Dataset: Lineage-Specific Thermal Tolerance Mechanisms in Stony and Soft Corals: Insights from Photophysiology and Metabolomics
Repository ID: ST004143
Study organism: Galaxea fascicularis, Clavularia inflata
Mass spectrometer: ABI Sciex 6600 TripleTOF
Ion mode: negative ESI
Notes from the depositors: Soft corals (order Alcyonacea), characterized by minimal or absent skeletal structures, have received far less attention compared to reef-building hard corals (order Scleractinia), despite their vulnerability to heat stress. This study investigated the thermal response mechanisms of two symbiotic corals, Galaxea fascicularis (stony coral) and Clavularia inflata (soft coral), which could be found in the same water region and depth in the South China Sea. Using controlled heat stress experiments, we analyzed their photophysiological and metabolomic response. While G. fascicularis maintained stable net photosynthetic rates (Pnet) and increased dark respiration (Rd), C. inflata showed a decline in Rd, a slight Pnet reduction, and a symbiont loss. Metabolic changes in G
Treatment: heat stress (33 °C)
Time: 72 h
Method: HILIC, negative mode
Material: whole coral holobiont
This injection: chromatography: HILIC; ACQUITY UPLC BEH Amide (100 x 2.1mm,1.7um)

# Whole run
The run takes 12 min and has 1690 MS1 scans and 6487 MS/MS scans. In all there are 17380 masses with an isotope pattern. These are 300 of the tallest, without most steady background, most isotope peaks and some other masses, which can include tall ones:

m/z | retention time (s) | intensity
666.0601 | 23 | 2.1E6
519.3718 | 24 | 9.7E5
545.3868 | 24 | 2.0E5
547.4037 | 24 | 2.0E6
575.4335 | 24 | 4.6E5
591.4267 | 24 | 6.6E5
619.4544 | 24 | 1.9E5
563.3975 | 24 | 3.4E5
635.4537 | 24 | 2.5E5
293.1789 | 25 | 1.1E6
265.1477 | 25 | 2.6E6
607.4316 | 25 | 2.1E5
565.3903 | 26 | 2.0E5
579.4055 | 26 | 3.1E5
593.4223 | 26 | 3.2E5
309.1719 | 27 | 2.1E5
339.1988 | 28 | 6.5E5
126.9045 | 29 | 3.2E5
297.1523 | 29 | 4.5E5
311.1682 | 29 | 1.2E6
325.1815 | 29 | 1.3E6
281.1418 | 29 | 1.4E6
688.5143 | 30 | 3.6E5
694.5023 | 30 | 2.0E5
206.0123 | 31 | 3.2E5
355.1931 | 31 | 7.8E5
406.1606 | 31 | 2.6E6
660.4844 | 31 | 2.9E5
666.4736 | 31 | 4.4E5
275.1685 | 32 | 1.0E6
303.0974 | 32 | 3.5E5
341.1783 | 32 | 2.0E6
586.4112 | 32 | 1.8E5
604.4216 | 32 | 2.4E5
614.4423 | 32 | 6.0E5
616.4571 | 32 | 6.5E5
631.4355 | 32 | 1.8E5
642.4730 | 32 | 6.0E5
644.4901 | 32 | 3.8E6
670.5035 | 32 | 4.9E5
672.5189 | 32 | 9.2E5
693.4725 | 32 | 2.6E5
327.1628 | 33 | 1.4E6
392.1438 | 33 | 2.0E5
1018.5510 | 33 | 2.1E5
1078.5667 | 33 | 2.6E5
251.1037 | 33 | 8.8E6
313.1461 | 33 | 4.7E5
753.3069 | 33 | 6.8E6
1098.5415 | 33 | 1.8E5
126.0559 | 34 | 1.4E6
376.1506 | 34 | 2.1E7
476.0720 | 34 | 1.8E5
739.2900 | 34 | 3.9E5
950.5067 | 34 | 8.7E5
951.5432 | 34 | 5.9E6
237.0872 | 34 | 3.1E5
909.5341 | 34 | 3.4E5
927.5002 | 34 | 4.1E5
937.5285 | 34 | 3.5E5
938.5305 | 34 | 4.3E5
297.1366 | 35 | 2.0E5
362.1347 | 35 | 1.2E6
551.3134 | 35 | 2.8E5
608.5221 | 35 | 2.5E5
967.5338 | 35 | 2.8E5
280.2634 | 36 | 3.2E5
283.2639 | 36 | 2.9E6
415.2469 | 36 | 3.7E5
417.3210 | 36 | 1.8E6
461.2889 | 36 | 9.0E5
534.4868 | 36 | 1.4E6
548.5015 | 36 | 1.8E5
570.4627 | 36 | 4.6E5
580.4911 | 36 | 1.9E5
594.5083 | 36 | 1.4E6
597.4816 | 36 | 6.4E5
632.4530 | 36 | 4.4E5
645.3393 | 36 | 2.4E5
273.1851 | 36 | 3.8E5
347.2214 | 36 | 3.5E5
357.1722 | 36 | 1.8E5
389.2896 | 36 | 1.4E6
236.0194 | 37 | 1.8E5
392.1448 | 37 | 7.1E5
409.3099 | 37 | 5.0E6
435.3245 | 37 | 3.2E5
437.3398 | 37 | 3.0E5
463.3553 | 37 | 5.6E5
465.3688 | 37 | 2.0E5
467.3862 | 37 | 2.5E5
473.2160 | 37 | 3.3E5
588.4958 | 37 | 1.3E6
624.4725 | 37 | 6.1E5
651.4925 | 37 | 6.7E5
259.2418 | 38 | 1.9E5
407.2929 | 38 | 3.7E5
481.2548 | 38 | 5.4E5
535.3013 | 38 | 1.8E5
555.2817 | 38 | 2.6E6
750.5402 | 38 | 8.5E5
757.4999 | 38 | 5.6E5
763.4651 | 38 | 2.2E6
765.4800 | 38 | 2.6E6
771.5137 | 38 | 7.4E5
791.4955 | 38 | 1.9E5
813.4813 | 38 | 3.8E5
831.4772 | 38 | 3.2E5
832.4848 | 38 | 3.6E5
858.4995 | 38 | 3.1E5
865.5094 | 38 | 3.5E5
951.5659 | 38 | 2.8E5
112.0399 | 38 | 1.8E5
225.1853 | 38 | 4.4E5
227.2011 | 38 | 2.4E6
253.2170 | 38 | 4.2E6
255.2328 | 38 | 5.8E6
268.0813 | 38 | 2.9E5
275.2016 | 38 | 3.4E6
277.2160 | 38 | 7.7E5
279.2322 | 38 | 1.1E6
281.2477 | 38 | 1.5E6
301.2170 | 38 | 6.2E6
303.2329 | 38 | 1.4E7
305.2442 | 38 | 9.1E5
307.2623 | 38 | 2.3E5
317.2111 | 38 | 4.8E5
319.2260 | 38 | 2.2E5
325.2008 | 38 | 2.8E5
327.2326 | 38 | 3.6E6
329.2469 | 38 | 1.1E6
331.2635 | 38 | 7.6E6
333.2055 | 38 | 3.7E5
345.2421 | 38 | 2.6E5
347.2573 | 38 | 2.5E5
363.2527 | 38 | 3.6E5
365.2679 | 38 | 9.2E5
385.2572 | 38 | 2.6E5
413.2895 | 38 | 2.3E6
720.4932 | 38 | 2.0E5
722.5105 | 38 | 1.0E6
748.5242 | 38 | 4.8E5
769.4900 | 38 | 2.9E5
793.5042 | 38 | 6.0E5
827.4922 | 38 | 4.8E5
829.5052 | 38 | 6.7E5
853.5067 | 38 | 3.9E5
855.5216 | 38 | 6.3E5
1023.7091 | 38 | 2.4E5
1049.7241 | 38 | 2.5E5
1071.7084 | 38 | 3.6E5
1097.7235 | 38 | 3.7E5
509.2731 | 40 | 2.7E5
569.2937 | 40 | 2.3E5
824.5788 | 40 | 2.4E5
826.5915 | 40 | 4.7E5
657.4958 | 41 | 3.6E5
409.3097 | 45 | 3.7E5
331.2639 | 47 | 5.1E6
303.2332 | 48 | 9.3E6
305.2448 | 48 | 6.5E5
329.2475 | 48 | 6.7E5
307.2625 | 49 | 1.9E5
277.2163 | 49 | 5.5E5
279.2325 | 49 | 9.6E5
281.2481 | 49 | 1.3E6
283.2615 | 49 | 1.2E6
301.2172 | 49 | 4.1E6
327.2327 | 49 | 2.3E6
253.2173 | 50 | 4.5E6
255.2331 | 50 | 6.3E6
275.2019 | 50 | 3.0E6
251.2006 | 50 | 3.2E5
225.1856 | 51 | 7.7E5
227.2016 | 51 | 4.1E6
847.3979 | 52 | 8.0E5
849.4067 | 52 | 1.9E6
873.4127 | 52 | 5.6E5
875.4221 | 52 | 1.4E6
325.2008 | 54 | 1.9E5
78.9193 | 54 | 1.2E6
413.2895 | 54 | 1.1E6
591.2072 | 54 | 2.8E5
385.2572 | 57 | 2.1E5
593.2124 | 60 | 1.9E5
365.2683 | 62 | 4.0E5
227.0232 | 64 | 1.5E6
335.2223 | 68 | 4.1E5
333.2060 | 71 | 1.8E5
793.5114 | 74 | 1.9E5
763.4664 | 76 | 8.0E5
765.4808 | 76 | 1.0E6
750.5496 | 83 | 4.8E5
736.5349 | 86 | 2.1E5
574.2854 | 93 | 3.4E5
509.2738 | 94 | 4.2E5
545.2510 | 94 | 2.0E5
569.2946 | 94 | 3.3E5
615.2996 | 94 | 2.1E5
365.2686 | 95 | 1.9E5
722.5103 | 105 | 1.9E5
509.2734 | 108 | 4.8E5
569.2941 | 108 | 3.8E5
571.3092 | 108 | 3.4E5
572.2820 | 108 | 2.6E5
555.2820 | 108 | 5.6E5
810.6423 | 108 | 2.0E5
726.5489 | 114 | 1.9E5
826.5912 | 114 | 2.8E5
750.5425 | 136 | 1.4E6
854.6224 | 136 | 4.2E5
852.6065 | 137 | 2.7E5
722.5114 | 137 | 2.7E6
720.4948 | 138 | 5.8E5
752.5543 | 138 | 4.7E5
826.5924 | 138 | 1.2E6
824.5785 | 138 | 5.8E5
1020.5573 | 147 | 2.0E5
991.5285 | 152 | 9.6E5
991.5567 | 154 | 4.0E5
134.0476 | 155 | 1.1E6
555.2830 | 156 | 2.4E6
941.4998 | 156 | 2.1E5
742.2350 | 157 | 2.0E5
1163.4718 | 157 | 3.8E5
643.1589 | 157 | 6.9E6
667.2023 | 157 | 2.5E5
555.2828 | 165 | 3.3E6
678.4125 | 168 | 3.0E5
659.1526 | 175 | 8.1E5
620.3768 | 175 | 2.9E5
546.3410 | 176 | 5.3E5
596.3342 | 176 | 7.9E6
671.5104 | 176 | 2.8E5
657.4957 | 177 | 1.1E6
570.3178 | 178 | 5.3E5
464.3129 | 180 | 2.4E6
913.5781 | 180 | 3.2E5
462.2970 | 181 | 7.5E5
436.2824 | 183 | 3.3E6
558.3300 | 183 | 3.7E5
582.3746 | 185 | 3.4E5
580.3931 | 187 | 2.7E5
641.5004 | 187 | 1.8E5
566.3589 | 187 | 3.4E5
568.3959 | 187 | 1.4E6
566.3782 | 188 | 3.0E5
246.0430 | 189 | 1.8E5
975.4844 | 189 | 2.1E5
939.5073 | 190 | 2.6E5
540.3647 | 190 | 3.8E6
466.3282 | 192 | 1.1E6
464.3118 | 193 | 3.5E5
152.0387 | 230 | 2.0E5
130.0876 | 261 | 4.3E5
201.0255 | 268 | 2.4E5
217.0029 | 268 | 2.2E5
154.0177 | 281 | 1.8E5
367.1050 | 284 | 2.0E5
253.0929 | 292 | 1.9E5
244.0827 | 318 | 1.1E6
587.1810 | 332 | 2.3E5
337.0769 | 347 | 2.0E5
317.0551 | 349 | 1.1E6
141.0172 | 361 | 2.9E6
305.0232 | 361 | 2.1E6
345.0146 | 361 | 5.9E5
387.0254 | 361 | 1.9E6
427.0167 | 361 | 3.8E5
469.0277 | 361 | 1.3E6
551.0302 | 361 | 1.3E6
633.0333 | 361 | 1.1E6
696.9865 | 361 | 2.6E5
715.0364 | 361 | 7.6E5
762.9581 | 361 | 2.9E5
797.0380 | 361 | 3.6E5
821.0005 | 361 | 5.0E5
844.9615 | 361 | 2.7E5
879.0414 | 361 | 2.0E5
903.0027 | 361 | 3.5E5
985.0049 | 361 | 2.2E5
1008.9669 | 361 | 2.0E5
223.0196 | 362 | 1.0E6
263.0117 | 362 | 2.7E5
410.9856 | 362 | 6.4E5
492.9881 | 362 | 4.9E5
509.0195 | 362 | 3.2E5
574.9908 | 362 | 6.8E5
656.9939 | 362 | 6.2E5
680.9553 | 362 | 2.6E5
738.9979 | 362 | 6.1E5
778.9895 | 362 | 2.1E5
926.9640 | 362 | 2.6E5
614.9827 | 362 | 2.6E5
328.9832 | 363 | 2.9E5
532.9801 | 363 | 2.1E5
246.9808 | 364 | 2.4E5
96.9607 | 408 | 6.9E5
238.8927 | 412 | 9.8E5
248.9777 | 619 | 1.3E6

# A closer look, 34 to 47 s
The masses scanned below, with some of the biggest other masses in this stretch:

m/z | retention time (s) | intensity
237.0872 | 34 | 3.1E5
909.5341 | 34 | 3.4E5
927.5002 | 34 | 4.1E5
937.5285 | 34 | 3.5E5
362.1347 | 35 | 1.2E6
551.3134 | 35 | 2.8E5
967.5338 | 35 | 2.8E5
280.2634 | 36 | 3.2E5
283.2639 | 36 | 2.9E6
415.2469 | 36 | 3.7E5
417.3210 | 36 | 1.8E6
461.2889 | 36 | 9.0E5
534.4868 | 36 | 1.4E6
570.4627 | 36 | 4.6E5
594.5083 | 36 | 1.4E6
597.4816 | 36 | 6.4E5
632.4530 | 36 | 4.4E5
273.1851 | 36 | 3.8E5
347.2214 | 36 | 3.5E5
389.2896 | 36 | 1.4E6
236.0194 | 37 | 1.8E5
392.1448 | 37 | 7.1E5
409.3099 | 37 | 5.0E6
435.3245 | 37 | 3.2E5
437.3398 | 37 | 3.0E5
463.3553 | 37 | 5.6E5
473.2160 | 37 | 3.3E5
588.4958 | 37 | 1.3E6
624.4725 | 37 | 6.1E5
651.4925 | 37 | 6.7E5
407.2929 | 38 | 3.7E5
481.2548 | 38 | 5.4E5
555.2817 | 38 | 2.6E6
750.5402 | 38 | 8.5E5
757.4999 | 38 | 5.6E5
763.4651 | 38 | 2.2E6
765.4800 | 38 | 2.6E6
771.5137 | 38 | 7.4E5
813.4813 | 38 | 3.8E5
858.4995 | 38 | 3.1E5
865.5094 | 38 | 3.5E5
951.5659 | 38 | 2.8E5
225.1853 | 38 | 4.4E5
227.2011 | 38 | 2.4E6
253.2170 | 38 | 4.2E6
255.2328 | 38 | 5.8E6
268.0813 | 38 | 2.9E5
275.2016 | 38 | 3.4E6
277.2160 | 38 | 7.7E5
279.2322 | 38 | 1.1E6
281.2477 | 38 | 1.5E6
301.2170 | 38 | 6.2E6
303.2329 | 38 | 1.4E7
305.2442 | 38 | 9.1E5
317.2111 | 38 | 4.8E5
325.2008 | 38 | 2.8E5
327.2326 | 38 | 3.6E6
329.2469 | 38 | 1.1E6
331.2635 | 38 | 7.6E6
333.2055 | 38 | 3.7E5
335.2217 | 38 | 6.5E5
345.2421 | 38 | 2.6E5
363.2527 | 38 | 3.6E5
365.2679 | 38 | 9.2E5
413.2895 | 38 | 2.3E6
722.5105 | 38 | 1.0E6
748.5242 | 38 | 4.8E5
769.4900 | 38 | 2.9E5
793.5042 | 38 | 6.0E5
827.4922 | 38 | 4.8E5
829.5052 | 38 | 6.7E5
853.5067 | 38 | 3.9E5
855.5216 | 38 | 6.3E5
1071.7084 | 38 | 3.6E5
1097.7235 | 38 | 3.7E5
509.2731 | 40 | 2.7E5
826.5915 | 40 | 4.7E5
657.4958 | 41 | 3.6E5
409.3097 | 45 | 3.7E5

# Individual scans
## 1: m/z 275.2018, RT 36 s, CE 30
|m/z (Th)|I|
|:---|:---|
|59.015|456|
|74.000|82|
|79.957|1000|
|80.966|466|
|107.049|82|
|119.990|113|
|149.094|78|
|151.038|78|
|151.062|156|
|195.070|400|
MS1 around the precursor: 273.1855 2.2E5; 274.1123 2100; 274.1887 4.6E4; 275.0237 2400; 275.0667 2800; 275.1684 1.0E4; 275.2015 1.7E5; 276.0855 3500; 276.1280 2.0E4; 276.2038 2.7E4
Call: Best ion formula, uncertain: C16H28NaO2-. Another ion of the same compound would help confirm this. Some main peaks are unassigned, so the spectrum may be mixed.

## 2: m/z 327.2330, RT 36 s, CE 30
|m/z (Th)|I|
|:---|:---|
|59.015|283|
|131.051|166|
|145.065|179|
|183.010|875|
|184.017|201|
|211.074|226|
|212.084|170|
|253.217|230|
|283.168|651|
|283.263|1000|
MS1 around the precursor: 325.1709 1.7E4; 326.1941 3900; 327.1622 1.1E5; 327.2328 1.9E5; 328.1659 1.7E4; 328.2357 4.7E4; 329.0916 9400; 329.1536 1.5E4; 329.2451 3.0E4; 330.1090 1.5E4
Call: Composition C22H31O2-; not identified further. This scan alone may not settle the call.

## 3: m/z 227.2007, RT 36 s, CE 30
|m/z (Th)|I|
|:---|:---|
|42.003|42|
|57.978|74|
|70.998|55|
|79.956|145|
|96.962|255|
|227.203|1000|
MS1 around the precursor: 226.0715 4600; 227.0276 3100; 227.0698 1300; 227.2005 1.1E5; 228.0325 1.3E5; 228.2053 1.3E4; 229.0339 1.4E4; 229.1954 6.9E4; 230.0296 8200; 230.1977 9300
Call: Best ion formula, uncertain: C14H27O2-.

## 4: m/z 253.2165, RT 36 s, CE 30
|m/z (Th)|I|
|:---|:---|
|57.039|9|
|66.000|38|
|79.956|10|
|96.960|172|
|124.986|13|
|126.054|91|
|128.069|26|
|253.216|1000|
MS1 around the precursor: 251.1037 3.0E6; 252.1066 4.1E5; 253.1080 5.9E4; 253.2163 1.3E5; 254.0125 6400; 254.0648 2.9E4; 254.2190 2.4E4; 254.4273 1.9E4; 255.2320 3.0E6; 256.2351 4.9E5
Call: Composition C16H29O2-; not identified further. This scan alone may not settle the call.

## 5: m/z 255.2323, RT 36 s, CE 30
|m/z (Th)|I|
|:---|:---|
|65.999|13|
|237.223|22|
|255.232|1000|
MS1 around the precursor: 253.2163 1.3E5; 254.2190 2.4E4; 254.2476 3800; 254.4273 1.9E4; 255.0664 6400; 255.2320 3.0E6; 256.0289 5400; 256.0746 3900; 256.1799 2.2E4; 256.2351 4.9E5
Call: Tentatively the lipid FA 16:0 (C16H32O2, [M-H]-). This scan alone may not settle the call.
Peaks:
  237.223: C16H29O- (H2O lost)
  255.232: C16H31O2- (precursor)

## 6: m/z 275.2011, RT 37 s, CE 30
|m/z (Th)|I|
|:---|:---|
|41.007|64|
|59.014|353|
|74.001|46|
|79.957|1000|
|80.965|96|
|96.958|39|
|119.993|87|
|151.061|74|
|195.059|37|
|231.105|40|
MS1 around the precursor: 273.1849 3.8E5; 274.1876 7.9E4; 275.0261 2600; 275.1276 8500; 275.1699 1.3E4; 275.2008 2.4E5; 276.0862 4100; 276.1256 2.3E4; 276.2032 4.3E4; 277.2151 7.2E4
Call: Best ion formula, uncertain: C16H28NaO2-. Another ion of the same compound would help confirm this.

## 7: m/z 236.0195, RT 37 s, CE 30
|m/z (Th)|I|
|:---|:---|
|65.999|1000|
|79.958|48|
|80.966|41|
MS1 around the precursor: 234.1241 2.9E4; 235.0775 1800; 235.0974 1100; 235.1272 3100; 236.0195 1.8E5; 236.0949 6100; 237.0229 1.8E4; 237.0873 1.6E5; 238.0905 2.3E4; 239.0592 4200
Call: Best ion formula, uncertain: C10H6NO6-.
Peaks:
  65.999: C3NO-

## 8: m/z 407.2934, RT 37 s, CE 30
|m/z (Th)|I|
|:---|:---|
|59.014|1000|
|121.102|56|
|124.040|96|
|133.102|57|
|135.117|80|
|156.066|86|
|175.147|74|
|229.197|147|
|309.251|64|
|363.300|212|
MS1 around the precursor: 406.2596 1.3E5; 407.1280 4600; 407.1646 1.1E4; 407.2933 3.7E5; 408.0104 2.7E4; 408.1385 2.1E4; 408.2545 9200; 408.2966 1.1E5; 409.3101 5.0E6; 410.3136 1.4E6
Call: Probably FA 28:8, C28H40O2, as [M-H]-.
Peaks:
  59.014: C2H3O2-
  121.102: C9H13-
  133.102: C10H13-
  135.117: C10H15-
  229.197: C17H25-

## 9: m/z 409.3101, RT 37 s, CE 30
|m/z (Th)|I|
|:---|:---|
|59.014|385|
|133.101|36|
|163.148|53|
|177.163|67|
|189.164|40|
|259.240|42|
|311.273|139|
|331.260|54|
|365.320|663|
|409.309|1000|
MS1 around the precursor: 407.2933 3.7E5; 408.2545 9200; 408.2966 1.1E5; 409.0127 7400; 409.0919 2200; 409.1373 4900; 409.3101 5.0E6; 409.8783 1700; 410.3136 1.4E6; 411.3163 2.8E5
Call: Tentatively the lipid FA 28:7 (C28H42O2, [M-H]-).
Peaks:
  59.014: C2H3O2-
  133.101: C10H13-
  163.148: C12H19-
  177.163: C13H21-
  189.164: C14H21-
  259.240: C19H31-
  311.273: C23H35- (C5H6O2 lost)
  331.260: C22H35O2- (C6H6 lost)
  365.320: C27H41- (CO2 lost)
  409.309: C28H41O2- (precursor)

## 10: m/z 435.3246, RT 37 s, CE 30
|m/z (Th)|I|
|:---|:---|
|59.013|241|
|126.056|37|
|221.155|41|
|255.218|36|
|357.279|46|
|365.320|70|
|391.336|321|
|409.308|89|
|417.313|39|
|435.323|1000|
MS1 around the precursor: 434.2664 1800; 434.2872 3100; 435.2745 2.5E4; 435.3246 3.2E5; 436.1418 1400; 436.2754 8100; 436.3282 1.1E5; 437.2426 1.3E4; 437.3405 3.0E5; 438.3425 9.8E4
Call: Probably FA 30:8, C30H44O2, as [M-H]-.
Peaks:
  59.013: C2H3O2-
  221.155: C14H21O2-
  357.279: C24H37O2- (C6H6 lost)
  365.320: C27H41- (C3H2O2 lost)
  391.336: C29H43- (CO2 lost)
  409.308: C28H41O2- (C2H2 lost)
  417.313: C30H41O- (H2O lost)
  435.323: C30H43O2- (precursor)

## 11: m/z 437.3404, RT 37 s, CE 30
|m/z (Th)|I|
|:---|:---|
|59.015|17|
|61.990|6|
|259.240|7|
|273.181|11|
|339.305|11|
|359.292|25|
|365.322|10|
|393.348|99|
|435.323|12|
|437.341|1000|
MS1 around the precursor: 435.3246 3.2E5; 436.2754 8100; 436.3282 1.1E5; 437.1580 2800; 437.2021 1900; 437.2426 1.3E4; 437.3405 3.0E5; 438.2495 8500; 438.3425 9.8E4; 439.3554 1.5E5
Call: Probably FA 30:7, C30H46O2, as [M-H]-. This scan alone may not settle the call.
Peaks:
  59.015: C2H3O2-
  259.240: C19H31-
  339.305: C25H39- (C5H6O2 lost)
  359.292: C24H39O2- (C6H6 lost)
  365.322: C27H41- (C3H4O2 lost)
  393.348: C29H45- (CO2 lost)
  437.341: C30H45O2- (precursor)

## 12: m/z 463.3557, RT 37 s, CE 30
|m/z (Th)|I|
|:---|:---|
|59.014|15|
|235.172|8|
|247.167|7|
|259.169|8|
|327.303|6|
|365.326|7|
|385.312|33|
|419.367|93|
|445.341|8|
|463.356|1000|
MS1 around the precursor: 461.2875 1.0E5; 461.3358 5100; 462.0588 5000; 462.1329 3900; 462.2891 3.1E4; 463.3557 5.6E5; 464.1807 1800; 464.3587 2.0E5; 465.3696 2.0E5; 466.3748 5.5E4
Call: Probably FA 32:8, C32H48O2, as [M-H]-. This scan alone may not settle the call.
Peaks:
  59.014: C2H3O2-
  235.172: C15H23O2-
  259.169: C17H23O2-
  327.303: C24H39-
  385.312: C26H41O2- (C6H6 lost)
  419.367: C31H47- (CO2 lost)
  463.356: C32H47O2- (precursor)

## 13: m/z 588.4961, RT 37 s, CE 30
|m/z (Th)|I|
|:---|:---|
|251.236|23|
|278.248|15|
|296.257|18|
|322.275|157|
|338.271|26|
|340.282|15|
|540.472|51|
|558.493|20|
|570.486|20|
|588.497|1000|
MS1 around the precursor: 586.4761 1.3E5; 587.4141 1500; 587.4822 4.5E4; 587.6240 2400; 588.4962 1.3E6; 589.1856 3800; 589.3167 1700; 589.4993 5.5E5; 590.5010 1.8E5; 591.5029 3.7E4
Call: Best ion formula, uncertain: C37H66NO4-.
Peaks:
  251.236: C17H31O-
  278.248: C18H32NO-
  296.257: C18H34NO2-
  322.275: C20H36NO2-
  338.271: C20H36NO3-
  340.282: C20H38NO3-
  540.472: C36H62NO2- (CH4O2 lost)
  558.493: C36H64NO3- (CH2O lost)
  570.486: C37H64NO3- (H2O lost)
  588.497: C37H66NO4- (precursor)

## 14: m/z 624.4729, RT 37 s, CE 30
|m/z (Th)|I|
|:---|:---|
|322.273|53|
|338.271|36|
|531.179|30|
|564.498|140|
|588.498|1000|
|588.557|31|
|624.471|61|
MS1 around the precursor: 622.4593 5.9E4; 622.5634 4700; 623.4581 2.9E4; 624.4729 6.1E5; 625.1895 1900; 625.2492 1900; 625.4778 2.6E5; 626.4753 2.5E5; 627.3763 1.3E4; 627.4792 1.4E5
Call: Elutes with scan 13, and together they fit one molecule, C37H67NO4, as [M-H]- there and [M+Cl]- here. Tentatively the lipid Cer 37:4;O3 (C37H67NO4, [M+Cl]-). Another ion of the same compound would help confirm this.
Peaks:
  322.273: C20H36NO2-
  564.498: C35H66NO4- (C2HCl lost)
  588.498: C37H66NO4- (HCl lost)
  624.471: C37H67ClNO4- (precursor)

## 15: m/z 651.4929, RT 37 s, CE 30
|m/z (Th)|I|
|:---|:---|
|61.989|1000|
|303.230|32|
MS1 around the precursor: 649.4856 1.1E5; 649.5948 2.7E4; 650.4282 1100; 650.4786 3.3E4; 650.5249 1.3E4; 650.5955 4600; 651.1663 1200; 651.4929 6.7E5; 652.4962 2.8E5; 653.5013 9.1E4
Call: Appears at about the same time as scan 14, and together they fit one molecule, C37H67NO4, as [M+Cl]- there and [M+NO3]- here. From this scan alone: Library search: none. Ranked ion formulas (unconfirmed): C37H67N2O7- 0.50.

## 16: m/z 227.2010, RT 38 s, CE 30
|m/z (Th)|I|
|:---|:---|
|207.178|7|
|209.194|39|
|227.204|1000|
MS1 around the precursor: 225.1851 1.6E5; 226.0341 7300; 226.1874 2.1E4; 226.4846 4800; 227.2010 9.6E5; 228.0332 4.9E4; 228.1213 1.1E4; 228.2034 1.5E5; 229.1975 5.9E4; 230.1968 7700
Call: Composition C14H27O2-; not identified further. This scan alone may not settle the call.

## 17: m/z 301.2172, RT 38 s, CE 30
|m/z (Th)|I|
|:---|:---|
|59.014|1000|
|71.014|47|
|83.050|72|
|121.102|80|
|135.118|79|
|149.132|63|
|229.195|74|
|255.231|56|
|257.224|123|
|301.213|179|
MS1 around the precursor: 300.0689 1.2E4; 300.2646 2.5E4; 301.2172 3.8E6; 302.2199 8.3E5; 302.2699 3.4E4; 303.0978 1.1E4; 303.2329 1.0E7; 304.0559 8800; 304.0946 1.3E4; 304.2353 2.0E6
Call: Tentatively the lipid FA 20:5 (C20H30O2, [M-H]-).
Peaks:
  59.014: C2H3O2-
  71.014: C3H3O2-
  83.050: C5H7O-
  121.102: C9H13-
  135.118: C10H15-
  149.132: C11H17-
  229.195: C17H25- (C3H4O2 lost)

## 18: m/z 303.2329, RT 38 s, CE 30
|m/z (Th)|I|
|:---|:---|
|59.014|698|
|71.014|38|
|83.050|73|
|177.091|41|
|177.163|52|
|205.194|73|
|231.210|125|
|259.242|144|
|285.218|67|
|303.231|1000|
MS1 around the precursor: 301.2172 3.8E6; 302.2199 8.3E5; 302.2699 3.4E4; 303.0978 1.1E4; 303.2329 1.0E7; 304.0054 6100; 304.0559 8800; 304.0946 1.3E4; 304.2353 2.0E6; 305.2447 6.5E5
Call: Lipid FA 20:4 (C20H32O2, [M-H]-), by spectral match.
Peaks:
  59.014: C2H3O2-
  71.014: C3H3O2-
  83.050: C5H7O-
  177.091: C11H13O2-
  177.163: C13H21-
  205.194: C15H25- (C5H6O2 lost)
  231.210: C17H27- (C3H4O2 lost)
  259.242: C19H31- (CO2 lost)
  303.231: C20H31O2- (precursor)

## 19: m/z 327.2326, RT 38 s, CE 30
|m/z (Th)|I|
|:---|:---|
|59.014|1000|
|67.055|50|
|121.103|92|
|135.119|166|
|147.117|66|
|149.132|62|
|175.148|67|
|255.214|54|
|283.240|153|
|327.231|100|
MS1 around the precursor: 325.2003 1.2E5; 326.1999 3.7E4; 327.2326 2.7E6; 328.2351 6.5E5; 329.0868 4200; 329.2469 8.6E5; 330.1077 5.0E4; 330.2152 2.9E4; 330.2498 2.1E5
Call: C22H32O2, [M-H]-: FA 22:6 or an isomer (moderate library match).
Peaks:
  59.014: C2H3O2-
  67.055: C5H7-
  121.103: C9H13-
  135.119: C10H15-
  147.117: C11H15-
  149.132: C11H17-
  175.148: C13H19-
  255.214: C19H27- (C3H4O2 lost)
  283.240: C21H31- (CO2 lost)
  327.231: C22H31O2- (precursor)

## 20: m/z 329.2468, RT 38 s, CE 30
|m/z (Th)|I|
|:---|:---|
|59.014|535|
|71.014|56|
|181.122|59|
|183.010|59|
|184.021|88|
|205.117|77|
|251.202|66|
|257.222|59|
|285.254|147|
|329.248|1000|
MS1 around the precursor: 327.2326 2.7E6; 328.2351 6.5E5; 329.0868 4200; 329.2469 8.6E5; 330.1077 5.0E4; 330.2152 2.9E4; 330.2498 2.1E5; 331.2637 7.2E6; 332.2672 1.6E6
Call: Ion C22H33O2-, likely [M-H]- of C22H34O2; structure open.
Peaks:
  59.014: C2H3O2-
  71.014: C3H3O2-
  181.122: C11H17O2-
  251.202: C16H27O2- (C6H6 lost)
  329.248: C22H33O2- (precursor)

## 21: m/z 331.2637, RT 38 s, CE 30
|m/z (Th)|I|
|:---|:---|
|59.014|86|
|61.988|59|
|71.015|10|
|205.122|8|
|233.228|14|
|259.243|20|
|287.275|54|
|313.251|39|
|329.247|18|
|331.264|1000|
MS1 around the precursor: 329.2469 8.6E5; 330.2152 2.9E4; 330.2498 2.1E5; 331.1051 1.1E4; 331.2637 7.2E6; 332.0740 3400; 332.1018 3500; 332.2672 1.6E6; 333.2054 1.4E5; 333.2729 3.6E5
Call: Composition C22H35O2-; not identified further.
Peaks:
  59.014: C2H3O2-
  71.015: C3H3O2-
  205.122: C13H17O2-
  233.228: C17H29- (C5H6O2 lost)
  259.243: C19H31- (C3H4O2 lost)
  287.275: C21H35- (CO2 lost)
  313.251: C22H33O- (H2O lost)
  331.264: C22H35O2- (precursor)

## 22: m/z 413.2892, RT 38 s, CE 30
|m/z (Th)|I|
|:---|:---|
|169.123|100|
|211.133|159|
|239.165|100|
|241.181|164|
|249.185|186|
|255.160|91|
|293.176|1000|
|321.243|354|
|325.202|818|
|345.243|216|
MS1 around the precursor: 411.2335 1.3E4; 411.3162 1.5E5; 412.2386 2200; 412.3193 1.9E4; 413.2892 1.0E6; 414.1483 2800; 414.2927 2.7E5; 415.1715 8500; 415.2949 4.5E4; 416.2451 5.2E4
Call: Best ion formula, uncertain: C23H41O6-.
Peaks:
  169.123: C10H17O2-
  211.133: C12H19O3-
  239.165: C14H23O3-
  241.181: C14H25O3-
  249.185: C16H25O2-
  255.160: C14H23O4-
  321.243: C20H33O3- (C3H8O3 lost)
  325.202: C18H29O5- (C5H12O lost)
  345.243: C22H33O3-

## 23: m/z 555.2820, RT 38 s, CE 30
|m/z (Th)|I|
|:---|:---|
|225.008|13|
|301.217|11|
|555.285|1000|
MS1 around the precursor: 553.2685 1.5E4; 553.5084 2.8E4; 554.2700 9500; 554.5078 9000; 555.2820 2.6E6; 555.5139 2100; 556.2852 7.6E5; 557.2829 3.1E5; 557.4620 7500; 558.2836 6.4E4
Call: Best ion formula, uncertain: C28H43O11-. Another ion of the same compound would help confirm this.

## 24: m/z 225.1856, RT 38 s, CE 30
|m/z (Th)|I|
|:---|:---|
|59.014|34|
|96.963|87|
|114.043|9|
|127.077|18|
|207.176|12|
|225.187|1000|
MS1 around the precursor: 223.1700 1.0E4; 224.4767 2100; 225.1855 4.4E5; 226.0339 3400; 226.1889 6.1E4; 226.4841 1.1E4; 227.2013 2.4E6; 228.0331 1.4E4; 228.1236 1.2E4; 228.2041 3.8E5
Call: Best ion formula, uncertain: C14H25O2-.

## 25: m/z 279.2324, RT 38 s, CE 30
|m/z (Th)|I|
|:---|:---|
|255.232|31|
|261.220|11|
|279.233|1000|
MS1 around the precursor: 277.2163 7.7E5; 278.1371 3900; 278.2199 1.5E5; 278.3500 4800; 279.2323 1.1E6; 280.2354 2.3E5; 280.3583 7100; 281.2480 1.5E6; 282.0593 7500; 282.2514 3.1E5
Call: Best ion formula, uncertain: C18H31O2-. This scan alone may not settle the call.

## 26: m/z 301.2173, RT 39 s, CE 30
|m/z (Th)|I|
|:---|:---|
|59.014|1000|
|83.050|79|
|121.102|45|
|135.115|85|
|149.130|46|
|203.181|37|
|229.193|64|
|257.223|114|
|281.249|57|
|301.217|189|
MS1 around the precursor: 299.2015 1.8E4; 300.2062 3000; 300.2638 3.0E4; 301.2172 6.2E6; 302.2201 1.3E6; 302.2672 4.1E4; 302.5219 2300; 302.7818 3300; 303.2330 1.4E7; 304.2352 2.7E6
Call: Tentatively the lipid FA 20:5 (C20H30O2, [M-H]-).
Peaks:
  59.014: C2H3O2-
  83.050: C5H7O-
  121.102: C9H13-
  301.217: C20H29O2- (precursor)

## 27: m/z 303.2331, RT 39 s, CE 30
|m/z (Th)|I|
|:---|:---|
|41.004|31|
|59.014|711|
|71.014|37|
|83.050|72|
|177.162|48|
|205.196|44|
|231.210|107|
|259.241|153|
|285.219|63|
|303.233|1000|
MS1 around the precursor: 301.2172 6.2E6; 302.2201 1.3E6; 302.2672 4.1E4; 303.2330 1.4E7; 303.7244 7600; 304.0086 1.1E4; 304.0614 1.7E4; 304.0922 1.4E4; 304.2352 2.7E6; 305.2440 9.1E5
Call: Tentative: FA 20:4 (C20H32O2, [M-H]-).
Peaks:
  59.014: C2H3O2-
  71.014: C3H3O2-
  83.050: C5H7O-
  205.196: C15H25- (C5H6O2 lost)
  231.210: C17H27- (C3H4O2 lost)
  259.241: C19H31- (CO2 lost)
  285.219: C20H29O- (H2O lost)
  303.233: C20H31O2- (precursor)

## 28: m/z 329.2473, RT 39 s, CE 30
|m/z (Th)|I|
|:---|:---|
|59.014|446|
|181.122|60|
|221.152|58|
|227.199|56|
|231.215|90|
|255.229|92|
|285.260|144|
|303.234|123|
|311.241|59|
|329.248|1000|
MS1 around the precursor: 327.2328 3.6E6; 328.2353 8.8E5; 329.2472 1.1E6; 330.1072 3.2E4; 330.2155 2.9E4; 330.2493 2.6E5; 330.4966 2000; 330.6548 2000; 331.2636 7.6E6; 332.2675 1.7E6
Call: Ion C22H33O2-, likely [M-H]- of C22H34O2; structure open.
Peaks:
  59.014: C2H3O2-
  181.122: C11H17O2-
  221.152: C14H21O2-
  227.199: C14H27O2-
  285.260: C21H33- (CO2 lost)
  303.234: C20H31O2- (C2H2 lost)
  329.248: C22H33O2- (precursor)

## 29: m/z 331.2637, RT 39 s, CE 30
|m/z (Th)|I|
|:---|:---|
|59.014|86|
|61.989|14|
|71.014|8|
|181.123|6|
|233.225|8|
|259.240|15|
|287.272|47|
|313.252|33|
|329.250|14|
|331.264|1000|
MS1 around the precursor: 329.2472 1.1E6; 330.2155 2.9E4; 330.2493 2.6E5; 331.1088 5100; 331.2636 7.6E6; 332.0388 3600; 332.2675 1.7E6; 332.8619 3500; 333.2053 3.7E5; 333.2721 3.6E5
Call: Composition C22H35O2-; not identified further.
Peaks:
  59.014: C2H3O2-
  71.014: C3H3O2-
  181.123: C11H17O2-
  233.225: C17H29- (C5H6O2 lost)
  287.272: C21H35- (CO2 lost)
  313.252: C22H33O- (H2O lost)
  331.264: C22H35O2- (precursor)

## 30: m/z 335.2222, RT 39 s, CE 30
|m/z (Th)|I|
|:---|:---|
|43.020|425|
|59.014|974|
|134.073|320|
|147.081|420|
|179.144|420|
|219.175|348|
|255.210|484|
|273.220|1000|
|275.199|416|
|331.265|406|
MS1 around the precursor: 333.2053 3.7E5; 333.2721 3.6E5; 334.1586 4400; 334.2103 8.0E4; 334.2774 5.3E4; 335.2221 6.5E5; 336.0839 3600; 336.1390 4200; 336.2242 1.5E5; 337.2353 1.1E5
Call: Composition C20H31O4-; not identified further.
Peaks:
  43.020: C2H3O-
  59.014: C2H3O2-
  147.081: C10H11O-
  179.144: C12H19O-
  219.175: C15H23O-
  255.210: C19H27- (CH4O4 lost)
  273.220: C19H29O- (CH2O3 lost)
  275.199: C18H27O2- (C2H4O2 lost)

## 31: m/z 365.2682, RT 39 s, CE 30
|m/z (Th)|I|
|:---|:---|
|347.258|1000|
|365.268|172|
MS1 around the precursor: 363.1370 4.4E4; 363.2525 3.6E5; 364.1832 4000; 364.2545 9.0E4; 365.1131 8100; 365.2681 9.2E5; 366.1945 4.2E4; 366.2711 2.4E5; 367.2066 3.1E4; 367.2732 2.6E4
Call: Ion C22H37O4-, likely [M-H]- of C22H38O4; structure open.
Peaks:
  347.258: C22H35O3- (H2O lost)
  365.268: C22H37O4- (precursor)

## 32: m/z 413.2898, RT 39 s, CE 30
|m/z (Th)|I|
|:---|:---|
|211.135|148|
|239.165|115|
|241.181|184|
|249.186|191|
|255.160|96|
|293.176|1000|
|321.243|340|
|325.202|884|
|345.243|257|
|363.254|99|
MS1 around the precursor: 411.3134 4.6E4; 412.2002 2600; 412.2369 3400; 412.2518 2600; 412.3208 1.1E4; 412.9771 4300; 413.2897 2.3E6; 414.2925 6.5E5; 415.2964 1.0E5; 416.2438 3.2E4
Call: Best ion formula, uncertain: C23H41O6-.
Peaks:
  211.135: C12H19O3-
  239.165: C14H23O3-
  241.181: C14H25O3-
  249.186: C16H25O2-
  255.160: C14H23O4-
  321.243: C20H33O3- (C3H8O3 lost)
  325.202: C18H29O5- (C5H12O lost)
  345.243: C22H33O3-
  363.254: C22H35O4-

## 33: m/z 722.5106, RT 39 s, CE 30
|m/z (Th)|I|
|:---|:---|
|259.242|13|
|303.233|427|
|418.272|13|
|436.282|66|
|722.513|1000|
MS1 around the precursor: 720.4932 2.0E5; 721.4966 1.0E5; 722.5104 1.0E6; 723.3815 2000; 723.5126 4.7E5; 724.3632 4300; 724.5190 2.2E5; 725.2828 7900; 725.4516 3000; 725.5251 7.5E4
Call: Ion C41H73NO7P-, likely [M-H]- of C41H74NO7P; structure open.
Peaks:
  303.233: C20H31O2-
  436.282: C21H43NO6P-
  722.513: C41H73NO7P- (precursor)

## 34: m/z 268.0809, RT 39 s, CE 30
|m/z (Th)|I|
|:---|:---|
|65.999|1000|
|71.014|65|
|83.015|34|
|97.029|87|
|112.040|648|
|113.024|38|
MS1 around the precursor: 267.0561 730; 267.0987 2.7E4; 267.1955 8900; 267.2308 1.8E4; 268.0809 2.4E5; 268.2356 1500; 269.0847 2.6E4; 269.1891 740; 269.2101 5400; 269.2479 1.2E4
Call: Best ion formula, uncertain: C12H14NO6-. Another ion of the same compound would help confirm this.
Peaks:
  65.999: C3NO-
  71.014: C3H3O2-
  97.029: C5H5O2-
  112.040: C5H6NO2-

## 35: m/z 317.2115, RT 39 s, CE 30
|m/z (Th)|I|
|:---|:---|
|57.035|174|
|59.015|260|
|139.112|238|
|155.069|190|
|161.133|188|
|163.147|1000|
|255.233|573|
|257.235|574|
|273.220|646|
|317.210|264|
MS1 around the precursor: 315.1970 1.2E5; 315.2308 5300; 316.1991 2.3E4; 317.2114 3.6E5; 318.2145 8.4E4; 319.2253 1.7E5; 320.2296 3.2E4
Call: Tentatively the lipid FA 20:5;O (C20H30O3, [M-H]-).
Peaks:
  57.035: C3H5O-
  59.015: C2H3O2-
  139.112: C9H15O-
  155.069: C8H11O3-
  161.133: C12H17-
  163.147: C12H19-
  273.220: C19H29O- (CO2 lost)
  317.210: C20H29O3- (precursor)

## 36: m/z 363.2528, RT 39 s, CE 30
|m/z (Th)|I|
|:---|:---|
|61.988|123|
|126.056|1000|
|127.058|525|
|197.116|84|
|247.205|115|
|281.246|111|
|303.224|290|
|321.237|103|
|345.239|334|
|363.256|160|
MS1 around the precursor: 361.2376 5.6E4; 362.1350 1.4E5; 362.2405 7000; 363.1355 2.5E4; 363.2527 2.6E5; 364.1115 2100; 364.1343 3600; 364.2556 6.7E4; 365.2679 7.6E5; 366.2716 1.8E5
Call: Composition C22H35O4-; not identified further. This scan alone may not settle the call. Some main peaks are unassigned, so the spectrum may be mixed.

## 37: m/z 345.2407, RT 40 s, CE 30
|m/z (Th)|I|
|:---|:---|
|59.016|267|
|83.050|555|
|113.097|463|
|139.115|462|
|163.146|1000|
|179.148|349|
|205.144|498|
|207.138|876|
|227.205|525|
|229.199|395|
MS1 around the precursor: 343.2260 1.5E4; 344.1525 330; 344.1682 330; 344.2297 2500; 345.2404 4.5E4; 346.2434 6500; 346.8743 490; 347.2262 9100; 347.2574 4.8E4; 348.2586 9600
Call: Appears at about the same time as scan 22, whose fragments include this mass, so it may be a piece formed before the scan. From this scan alone: Best ion formula, uncertain: C22H33O3-. This scan alone may not settle the call.

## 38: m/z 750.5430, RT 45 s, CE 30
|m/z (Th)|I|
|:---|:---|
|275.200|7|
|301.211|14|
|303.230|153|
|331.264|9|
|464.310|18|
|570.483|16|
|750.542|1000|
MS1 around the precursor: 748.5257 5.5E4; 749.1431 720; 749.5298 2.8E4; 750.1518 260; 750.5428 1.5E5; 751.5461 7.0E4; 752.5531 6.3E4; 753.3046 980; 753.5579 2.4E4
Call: Lipid PE O-38:5 (C43H78NO7P, [M-H]-); chains and positions are not fixed.
Peaks:
  275.200: C18H27O2-
  303.230: C20H31O2-
  331.264: C22H35O2-
  464.310: C23H47NO6P-
  750.542: C43H77NO7P- (precursor)

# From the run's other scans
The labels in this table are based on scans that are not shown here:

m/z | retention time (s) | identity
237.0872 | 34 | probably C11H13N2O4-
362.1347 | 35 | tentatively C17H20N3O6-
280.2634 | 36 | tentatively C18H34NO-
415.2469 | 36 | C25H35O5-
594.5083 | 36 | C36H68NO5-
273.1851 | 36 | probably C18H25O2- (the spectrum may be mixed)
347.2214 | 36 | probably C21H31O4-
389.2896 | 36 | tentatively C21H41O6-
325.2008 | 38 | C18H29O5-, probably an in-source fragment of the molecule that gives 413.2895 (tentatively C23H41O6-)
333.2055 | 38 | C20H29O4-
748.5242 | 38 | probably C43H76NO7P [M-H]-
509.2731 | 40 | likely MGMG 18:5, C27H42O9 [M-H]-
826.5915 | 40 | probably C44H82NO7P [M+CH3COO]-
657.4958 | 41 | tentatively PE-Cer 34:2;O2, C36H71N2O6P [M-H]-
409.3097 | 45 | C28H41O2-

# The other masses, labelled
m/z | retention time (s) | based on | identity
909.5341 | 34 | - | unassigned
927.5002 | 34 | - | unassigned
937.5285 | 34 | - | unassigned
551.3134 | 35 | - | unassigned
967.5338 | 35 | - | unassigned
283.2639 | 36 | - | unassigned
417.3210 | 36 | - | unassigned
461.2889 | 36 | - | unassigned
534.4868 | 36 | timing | probably [M-H]- of the molecule that gives 594.5083 (C34H65NO3)
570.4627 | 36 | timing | probably [M+Cl]- of the molecule that gives 594.5083 (C34H65NO3)
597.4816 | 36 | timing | probably [M+NO3]- of the molecule that gives 594.5083 (C34H65NO3)
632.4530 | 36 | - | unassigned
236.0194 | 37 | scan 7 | tentatively C10H6NO6-
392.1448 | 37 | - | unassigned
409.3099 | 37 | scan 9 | tentatively FA 28:7, C28H42O2 [M-H]-
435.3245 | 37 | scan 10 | likely FA 30:8, C30H44O2 [M-H]-
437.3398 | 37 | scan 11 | likely FA 30:7, C30H46O2 [M-H]-
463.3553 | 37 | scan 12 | likely FA 32:8, C32H48O2 [M-H]-
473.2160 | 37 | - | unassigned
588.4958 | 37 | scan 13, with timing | probably [M-H]- of the molecule that gives 624.4725 (tentatively Cer 37:4;O3)
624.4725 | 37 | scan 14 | tentatively Cer 37:4;O3, C37H67NO4 [M+Cl]-
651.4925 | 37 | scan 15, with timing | probably [M+NO3]- of the molecule that gives 624.4725 (tentatively Cer 37:4;O3)
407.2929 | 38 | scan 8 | likely FA 28:8, C28H40O2 [M-H]-
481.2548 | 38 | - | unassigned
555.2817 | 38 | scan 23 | tentatively C28H43O11-
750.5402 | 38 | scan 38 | PE O-38:5, C43H78NO7P [M-H]-
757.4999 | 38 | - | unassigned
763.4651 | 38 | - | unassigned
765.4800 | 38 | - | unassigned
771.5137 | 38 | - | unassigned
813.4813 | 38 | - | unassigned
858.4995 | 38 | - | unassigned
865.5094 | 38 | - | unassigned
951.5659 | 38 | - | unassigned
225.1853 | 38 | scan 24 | tentatively C14H25O2-
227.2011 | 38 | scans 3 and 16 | tentatively C14H27O2-
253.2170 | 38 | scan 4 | probably C16H29O2-
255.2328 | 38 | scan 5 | tentatively FA 16:0, C16H32O2 [M-H]-
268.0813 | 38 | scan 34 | tentatively C12H14NO6-
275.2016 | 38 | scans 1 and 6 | tentatively C16H28NaO2- (the spectrum may be mixed)
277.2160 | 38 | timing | probably [M+Na-2H]- of the molecule that gives 255.2328 (tentatively FA 16:0)
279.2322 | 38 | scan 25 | tentatively C18H31O2-
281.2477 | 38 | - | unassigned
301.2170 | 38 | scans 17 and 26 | tentatively FA 20:5, C20H30O2 [M-H]-
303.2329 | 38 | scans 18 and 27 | putatively FA 20:4, C20H32O2 [M-H]-
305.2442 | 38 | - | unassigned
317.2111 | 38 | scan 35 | tentatively FA 20:5;O, C20H30O3 [M-H]-
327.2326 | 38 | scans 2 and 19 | tentatively FA 22:6 or an isomer, C22H32O2 [M-H]-
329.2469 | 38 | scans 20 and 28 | probably C22H34O2 [M-H]-
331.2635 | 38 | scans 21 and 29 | C22H35O2-
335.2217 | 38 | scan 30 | C20H31O4-
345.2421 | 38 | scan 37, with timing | C22H33O3-, probably an in-source fragment of the molecule that gives 413.2895 (tentatively C23H41O6-)
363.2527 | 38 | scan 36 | probably C22H35O4- (the spectrum may be mixed)
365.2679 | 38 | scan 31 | probably C22H38O4 [M-H]-
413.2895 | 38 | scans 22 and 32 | tentatively C23H41O6-
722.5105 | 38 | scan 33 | probably C41H74NO7P [M-H]-
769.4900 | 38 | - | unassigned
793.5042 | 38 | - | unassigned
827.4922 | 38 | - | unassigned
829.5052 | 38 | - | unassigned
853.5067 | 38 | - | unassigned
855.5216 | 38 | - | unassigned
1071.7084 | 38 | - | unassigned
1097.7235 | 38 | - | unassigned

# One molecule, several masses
- At 36 s, 4 masses probably come from one molecule, C34H65NO3: 594.5083 [M+CH3COO]-, 534.4868 [M-H]-, 570.4627 [M+Cl]- and 597.4816 [M+NO3]-.
- At 37 s, 3 masses probably come from one molecule, tentatively Cer 37:4;O3 (C37H67NO4): 624.4725 [M+Cl]-, 588.4958 [M-H]- and 651.4925 [M+NO3]-.
- At 38 s, 2 masses probably come from one molecule, tentatively FA 16:0 (C16H32O2): 255.2328 [M-H]- and 277.2160 [M+Na-2H]-.